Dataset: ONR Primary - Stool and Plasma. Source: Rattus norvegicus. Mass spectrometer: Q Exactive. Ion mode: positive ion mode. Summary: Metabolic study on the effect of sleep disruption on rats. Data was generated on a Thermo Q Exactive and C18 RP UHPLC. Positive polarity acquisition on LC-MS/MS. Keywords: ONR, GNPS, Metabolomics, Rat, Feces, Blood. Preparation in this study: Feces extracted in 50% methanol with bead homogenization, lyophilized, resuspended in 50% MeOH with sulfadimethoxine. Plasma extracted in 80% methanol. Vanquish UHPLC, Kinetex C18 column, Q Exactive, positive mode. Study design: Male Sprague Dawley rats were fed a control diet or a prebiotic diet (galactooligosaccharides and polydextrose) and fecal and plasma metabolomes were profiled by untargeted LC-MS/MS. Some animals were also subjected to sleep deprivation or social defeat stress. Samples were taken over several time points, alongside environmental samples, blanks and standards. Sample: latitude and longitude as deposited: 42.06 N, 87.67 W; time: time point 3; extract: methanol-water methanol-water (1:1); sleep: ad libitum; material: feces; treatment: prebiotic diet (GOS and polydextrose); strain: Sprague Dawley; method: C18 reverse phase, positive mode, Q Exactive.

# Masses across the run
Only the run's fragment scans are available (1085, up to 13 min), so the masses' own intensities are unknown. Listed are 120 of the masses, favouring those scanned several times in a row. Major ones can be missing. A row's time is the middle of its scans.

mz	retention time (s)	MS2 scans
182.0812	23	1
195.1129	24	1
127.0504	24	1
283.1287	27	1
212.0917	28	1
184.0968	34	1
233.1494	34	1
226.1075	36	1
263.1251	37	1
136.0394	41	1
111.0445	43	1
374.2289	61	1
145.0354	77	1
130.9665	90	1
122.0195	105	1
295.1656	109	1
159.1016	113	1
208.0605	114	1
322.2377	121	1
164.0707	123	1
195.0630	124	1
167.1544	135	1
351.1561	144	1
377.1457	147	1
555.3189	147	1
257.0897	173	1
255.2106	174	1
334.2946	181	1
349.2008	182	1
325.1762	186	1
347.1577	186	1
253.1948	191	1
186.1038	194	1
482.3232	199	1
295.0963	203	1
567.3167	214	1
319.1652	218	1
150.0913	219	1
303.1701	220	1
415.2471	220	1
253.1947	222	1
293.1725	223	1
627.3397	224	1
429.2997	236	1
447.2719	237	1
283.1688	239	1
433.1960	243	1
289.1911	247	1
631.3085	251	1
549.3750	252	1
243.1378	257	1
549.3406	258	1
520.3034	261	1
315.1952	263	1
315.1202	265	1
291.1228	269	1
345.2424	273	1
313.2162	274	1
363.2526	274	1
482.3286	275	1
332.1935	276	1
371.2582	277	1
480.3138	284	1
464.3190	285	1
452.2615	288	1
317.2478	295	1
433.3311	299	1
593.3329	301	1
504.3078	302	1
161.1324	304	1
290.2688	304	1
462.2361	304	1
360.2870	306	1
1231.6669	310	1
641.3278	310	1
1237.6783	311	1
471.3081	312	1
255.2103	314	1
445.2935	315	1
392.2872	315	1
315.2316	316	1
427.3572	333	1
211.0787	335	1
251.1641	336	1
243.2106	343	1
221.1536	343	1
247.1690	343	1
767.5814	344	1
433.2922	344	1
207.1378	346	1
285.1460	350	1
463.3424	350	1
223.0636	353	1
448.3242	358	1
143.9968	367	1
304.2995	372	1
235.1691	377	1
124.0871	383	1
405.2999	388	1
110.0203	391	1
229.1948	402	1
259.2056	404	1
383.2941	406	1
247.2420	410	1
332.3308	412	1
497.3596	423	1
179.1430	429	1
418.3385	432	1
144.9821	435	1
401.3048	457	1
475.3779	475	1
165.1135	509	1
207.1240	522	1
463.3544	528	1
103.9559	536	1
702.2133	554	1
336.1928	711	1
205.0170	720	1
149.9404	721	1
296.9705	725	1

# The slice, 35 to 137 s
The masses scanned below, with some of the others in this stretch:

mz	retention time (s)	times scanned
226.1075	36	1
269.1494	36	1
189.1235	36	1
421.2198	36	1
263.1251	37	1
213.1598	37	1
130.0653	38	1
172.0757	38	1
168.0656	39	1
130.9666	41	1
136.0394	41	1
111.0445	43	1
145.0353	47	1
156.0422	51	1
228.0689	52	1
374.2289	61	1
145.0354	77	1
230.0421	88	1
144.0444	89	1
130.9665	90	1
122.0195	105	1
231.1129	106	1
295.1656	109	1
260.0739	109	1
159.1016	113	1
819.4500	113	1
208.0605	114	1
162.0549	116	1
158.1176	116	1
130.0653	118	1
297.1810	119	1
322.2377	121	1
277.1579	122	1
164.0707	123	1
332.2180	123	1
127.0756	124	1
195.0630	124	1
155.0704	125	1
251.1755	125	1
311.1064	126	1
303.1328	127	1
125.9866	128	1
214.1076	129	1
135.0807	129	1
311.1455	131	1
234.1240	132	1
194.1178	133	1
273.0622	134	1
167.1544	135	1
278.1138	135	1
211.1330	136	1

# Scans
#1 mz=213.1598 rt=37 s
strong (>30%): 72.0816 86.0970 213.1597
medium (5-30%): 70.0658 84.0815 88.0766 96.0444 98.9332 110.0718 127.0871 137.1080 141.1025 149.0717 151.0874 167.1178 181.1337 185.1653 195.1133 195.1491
C11H21N2O2+; most likely C11H20N2O2 as [M+H]+. No structure assigned.
Fragment ions: 70.0658 C4H8N+ (loss of C7H13NO2) | 72.0816 C4H10N+ (loss of C7H11NO2) | 84.0815 C5H10N+ (loss of C6H11NO2) | 86.0970 C5H12N+ (loss of C6H9NO2) | 88.0766 C4H10NO+ (loss of C7H11NO) | 96.0444 C5H6NO+ (loss of C6H15NO) | 127.0871 C6H11N2O+ (loss of C5H10O) | 137.1080 C8H13N2+ (loss of C3H8O2) | 141.1025 C7H13N2O+ (loss of C4H8O) | 151.0874 C8H11N2O+ | 167.1178 C9H15N2O+ (loss of C2H6O) | 181.1337 C10H17N2O+ (loss of CH4O) | 185.1653 C10H21N2O+ (loss of CO) | 195.1491 C11H19N2O+ (loss of H2O) | 213.1597 precursor

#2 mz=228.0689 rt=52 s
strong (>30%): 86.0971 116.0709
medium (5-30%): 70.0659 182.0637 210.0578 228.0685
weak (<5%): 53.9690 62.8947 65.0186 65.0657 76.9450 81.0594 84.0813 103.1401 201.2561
C10H14NO3S+; most likely C10H13NO3S as [M+H]+. No structure assigned.
Fragment ions: 70.0659 C4H8N+ (loss of C6H6O3S) | 84.0813 C5H10N+ (loss of C5H4O3S) | 116.0709 C5H10NO2+ (loss of C5H4OS) | 182.0637 C9H12NOS+ (loss of CH2O2) | 228.0685 precursor
Candidates for C10H13NO3S [M+H]+, with the chance of each: O=C(O)C1CCCN1C(=O)C1CC=CS1 (in silico): 18% | other: 82%

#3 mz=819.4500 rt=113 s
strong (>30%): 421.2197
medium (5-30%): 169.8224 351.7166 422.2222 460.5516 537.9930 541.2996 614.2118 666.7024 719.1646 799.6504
Best ion formula, uncertain: C42H68NaO14+.
Fragment ions: 421.2197 C21H34NaO7+ | 541.2996 C26H46NaO10+

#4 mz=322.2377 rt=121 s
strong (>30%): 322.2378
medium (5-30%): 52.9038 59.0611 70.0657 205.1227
C19H32NO3+; most likely C19H31NO3 as [M+H]+. No structure assigned.
Fragment ions: 70.0657 C4H8N+ | 205.1227 C13H17O2+ (loss of C6H15NO) | 322.2378 precursor

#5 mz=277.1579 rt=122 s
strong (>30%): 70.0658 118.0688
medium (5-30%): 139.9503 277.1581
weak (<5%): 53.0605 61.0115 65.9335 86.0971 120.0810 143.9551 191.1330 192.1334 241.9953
C12H25N2O3S+; most likely C12H24N2O3S as [M+H]+. No structure assigned.
Fragment ions: 61.0115 C2H5S+ | 70.0658 C4H8N+ | 86.0971 C5H12N+ (loss of C7H13NO3S) | 118.0688 C5H12NS+ (loss of C7H13NO3) | 120.0810 C8H10N+ | 277.1581 precursor

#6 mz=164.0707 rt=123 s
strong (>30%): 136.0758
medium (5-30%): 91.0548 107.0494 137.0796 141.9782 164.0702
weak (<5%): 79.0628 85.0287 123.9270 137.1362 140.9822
C9H10NO2+; most likely C9H9NO2 as [M+H]+. No structure assigned. A better scan would help confirm this.
Fragment ions: 91.0548 C7H7+ (loss of C2H3NO2) | 107.0494 C7H7O+ (loss of C2H3NO) | 136.0758 C8H10NO+ (loss of CO) | 164.0702 precursor
Candidates for C9H9NO2 [M+H]+, with the chance of each: 6-methyl-4H-1,2-benzoxazin-3-one, Cc1ccc2c(c1)CC(=O)NO2: 10% | 5-methyl-4H-1,2-benzoxazin-3-one, Cc1cccc2c1CC(=O)NO2: 7% | 3,4-dihydro-2H-pyrano[3,2-c]pyridine-8-carbaldehyde, O=Cc1cncc2c1OCCC2: 6% | other: 77%

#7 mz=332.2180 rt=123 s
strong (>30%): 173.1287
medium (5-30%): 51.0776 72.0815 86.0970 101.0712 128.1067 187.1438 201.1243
C15H30N3O5+; most likely C15H29N3O5 as [M+H]+. No structure assigned.
Fragment ions: 72.0815 C4H10N+ | 86.0970 C5H12N+ | 101.0712 C4H9N2O+ | 128.1067 C7H14NO+ | 173.1287 C8H17N2O2+ (loss of C7H13NO3) | 187.1438 C9H19N2O2+ (loss of C6H11NO3) | 201.1243 C9H17N2O3+ (loss of C6H13NO2)
Candidates for C15H29N3O5 [M+H]+, with the chance of each: Thr-Val-Leu, CC(C)CC(NC(=O)C(NC(=O)C(N)C(C)O)C(C)C)C(=O)O: 21% | Thr-Val-Ile, CCC(C)C(NC(=O)C(NC(=O)C(N)C(C)O)C(C)C)C(=O)O: 9% | other: 70%

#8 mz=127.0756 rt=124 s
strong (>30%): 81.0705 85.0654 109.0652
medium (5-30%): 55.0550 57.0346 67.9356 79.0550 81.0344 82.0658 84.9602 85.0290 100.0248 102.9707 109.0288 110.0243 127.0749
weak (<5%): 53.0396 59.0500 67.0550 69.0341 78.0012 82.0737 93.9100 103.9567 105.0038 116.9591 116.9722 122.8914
C7H11O2+; most likely C7H10O2 as [M+H]+. No structure assigned.
Fragment ions: 53.0396 C4H5+ (loss of C3H6O2) | 55.0550 C4H7+ (loss of C3H4O2) | 57.0346 C3H5O+ (loss of C4H6O) | 67.0550 C5H7+ (loss of C2H4O2) | 79.0550 C6H7+ (loss of CH4O2) | 81.0344 C5H5O+ (loss of C2H6O) | 81.0705 C6H9+ (loss of CH2O2) | 85.0290 C4H5O2+ (loss of C3H6) | 85.0654 C5H9O+ (loss of C2H2O) | 109.0652 C7H9O+ (loss of H2O) | 127.0749 precursor

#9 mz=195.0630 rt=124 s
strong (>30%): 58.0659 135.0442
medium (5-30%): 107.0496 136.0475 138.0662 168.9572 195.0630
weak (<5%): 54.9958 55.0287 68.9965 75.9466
Best ion formula, uncertain: C8H12NaO4+. This ion alone may not settle the call.
Fragment ions: 107.0496 C7H7O+ | 135.0442 C8H7O2+ | 195.0630 precursor

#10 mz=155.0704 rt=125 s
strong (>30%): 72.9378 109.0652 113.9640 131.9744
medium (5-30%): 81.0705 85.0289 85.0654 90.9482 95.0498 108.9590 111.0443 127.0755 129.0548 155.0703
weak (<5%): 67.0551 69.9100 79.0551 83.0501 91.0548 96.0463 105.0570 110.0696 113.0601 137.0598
The ion is C8H11O3+. Some main peaks are unassigned, so the spectrum may be mixed.

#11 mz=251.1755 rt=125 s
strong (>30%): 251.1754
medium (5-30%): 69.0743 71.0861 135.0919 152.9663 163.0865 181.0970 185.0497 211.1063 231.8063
C14H23N2O2+; most likely C14H22N2O2 as [M+H]+. No structure assigned.
Fragment ions: 71.0861 C5H11+ (loss of C9H12N2O2) | 135.0919 C8H11N2+ (loss of C6H12O2) | 163.0865 C9H11N2O+ (loss of C5H12O) | 181.0970 C9H13N2O2+ (loss of C5H10) | 251.1754 precursor

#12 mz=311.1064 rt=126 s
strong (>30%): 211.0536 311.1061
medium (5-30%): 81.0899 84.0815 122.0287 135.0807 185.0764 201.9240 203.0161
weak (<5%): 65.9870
Low-mass fragments fit 135.0807 C9H11O+, 84.0815 C5H10N+. No confident formula. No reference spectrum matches.

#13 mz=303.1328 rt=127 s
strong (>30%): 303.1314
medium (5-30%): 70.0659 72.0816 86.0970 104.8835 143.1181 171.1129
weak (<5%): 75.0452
Low-mass fragments fit 171.1129 C8H15N2O2+, 143.1181 C7H15N2O+, 86.0970 C5H12N+. No confident formula. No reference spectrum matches.

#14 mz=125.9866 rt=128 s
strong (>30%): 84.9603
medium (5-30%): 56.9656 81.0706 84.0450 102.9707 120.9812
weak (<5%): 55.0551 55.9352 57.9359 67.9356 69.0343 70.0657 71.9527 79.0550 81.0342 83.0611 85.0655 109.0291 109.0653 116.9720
Likely calcium adduct ion: CaC3H4NO2+.

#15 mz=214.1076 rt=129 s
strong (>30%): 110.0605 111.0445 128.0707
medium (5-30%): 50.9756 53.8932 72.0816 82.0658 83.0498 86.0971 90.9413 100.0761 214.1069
Best ion formula, uncertain: C10H16NO4+.
Fragment ions: 72.0816 C4H10N+ (loss of C6H6O4) | 82.0658 C5H8N+ (loss of C5H8O4) | 83.0498 C5H7O+ (loss of C5H9NO3) | 86.0971 C5H12N+ (loss of C5H4O4) | 100.0761 C5H10NO+ (loss of C5H6O3) | 110.0605 C6H8NO+ (loss of C4H8O3) | 111.0445 C6H7O2+ (loss of C4H9NO2) | 128.0707 C6H10NO2+ (loss of C4H6O2) | 214.1069 precursor

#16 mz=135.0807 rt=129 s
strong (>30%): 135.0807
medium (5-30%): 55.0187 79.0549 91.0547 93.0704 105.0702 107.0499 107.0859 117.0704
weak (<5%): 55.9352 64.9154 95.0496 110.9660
The ion is C9H11O+.
Fragment ions: 55.0187 C3H3O+ (loss of C6H8) | 79.0549 C6H7+ (loss of C3H4O) | 91.0547 C7H7+ (loss of C2H4O) | 93.0704 C7H9+ (loss of C2H2O) | 95.0496 C6H7O+ (loss of C3H4) | 105.0702 C8H9+ (loss of CH2O) | 107.0499 C7H7O+ (loss of C2H4) | 107.0859 C8H11+ (loss of CO) | 117.0704 C9H9+ (loss of H2O) | 135.0807 precursor
Candidates for C9H12O2 [M+H-H2O]+, with the chance of each: 3a-hydroxy-5,6,7,7a-tetrahydro-4H-inden-1-one, O=C1C=CC2(O)CCCCC12: 5% | 7-hydroxy-3a,4,5,6,7,7a-hexahydroinden-1-one, O=C1C=CC2CCCC(O)C12: 3% | 3-(cyclohexen-1-yl)prop-2-enoic acid, O=C(O)C=CC1=CCCCC1: 3% | other: 89%

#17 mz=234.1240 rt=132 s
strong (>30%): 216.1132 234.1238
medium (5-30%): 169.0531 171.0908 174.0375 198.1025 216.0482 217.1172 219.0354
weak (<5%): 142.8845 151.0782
Best ion formula, uncertain: C12H16N3O2+.
Fragment ions: 198.1025 C12H12N3+ (loss of 2 H2O) | 216.1132 C12H14N3O+ (loss of H2O) | 234.1238 precursor

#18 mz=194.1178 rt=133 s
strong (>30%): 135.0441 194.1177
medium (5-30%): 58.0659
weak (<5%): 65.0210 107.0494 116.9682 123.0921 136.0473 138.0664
Tentatively (4-carboxyphenyl)methyl-trimethylazanium, C[N+](C)(C)Cc1ccc(C(=O)O)cc1 (C11H16NO2, [M]+).
Fragment ions: 58.0659 C3H8N+ (loss of C8H8O2) | 107.0494 C7H7O+ (loss of C4H9NO) | 135.0441 C8H7O2+ (loss of C3H9N) | 194.1177 precursor
Candidates for C11H16NO2 [M]+, with the chance of each: (4-carboxyphenyl)methyl-trimethylazanium, C[N+](C)(C)Cc1ccc(C(=O)O)cc1: 57% | (3-carboxyphenyl)methyl-trimethylazanium, C[N+](C)(C)Cc1cccc(C(=O)O)c1: 6% | other: 37%

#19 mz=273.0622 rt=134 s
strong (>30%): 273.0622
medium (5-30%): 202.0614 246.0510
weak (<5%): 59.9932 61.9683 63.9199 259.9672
Best ion formula, uncertain: C12H9N4O4+. A better scan would help confirm this.
Fragment ions: 202.0614 C10H8N3O2+ (loss of C2HNO2) | 246.0510 C11H8N3O4+ (loss of HCN) | 273.0622 precursor
Candidates for C12H8N4O4 [M+H]+, with the chance of each: 10-methyl-2,4-dioxobenzo[g]pteridine-7-carboxylic acid, Cn1c2nc(=O)[nH]c(=O)c-2nc2cc(C(=O)O)ccc21: 7% | 8-methyl-2,4-dioxo-1H-benzo[g]pteridine-7-carboxylic acid, Cc1cc2nc3[nH]c(=O)[nH]c(=O)c3nc2cc1C(=O)O: 4% | 7-methyl-2,4-dioxo-1H-benzo[g]pteridine-8-carboxylic acid, Cc1cc2nc3c(=O)[nH]c(=O)[nH]c3nc2cc1C(=O)O: 3% | other: 86%

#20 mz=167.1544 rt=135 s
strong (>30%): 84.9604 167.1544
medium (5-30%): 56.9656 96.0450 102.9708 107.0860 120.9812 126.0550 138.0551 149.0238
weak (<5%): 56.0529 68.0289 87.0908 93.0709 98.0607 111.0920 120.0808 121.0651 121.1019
Best ion formula, uncertain: C10H19N2+. This ion alone may not settle the call. Some main peaks are unassigned, so the spectrum may be mixed.

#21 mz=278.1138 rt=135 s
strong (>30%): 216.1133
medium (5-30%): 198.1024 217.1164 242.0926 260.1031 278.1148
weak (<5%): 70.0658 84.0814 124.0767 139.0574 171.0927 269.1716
C13H16N3O4+; most likely C13H15N3O4 as [M+H]+. No structure assigned.
Fragment ions: 198.1024 C12H12N3+ (loss of CH4O4) | 216.1133 C12H14N3O+ (loss of CH2O3) | 242.0926 C13H12N3O2+ (loss of 2 H2O) | 260.1031 C13H14N3O3+ (loss of H2O) | 278.1148 precursor

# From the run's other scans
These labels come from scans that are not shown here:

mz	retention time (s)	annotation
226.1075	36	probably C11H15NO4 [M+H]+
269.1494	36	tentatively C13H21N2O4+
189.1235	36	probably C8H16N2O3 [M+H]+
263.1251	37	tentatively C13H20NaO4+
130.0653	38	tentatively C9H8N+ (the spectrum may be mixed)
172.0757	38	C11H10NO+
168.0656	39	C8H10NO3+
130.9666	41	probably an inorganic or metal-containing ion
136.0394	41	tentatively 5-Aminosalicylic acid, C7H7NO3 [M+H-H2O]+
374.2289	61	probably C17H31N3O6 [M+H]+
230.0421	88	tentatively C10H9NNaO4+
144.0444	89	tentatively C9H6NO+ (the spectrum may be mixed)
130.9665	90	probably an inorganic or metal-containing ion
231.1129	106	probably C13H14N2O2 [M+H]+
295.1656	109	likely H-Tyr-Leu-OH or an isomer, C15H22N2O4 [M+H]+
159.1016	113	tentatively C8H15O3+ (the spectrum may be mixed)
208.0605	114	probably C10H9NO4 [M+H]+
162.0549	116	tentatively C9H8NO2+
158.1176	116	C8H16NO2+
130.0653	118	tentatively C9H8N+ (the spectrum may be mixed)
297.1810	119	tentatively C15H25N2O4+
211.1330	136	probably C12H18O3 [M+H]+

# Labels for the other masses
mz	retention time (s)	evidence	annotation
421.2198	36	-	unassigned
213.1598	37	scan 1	probably C11H20N2O2 [M+H]+
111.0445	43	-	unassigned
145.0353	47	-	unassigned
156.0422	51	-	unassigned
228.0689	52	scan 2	probably C10H13NO3S [M+H]+
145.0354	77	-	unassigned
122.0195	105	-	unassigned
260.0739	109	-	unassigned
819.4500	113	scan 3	tentatively C42H68NaO14+
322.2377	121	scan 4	probably C19H31NO3 [M+H]+
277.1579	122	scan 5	probably C12H24N2O3S [M+H]+
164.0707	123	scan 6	probably C9H9NO2 [M+H]+
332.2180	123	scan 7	probably C15H29N3O5 [M+H]+
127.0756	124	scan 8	probably C7H10O2 [M+H]+
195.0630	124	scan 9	tentatively C8H12NaO4+
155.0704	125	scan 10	probably C8H11O3+ (the spectrum may be mixed)
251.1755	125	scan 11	probably C14H22N2O2 [M+H]+
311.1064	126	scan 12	unassigned
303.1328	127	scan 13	unassigned
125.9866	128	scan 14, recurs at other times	probably a calcium adduct ion (perhaps background, or a peak's tail)
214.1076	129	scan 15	tentatively C10H16NO4+
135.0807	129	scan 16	C9H11O+
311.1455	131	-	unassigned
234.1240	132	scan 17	tentatively C12H16N3O2+
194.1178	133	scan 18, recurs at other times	tentatively (4-carboxyphenyl)methyl-trimethylazanium, C11H16NO2 [M]+, usually a lab contaminant (perhaps background, or a peak's tail)
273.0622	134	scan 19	tentatively C12H9N4O4+
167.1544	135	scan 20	tentatively C10H19N2+ (the spectrum may be mixed)
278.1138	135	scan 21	probably C13H15N3O4 [M+H]+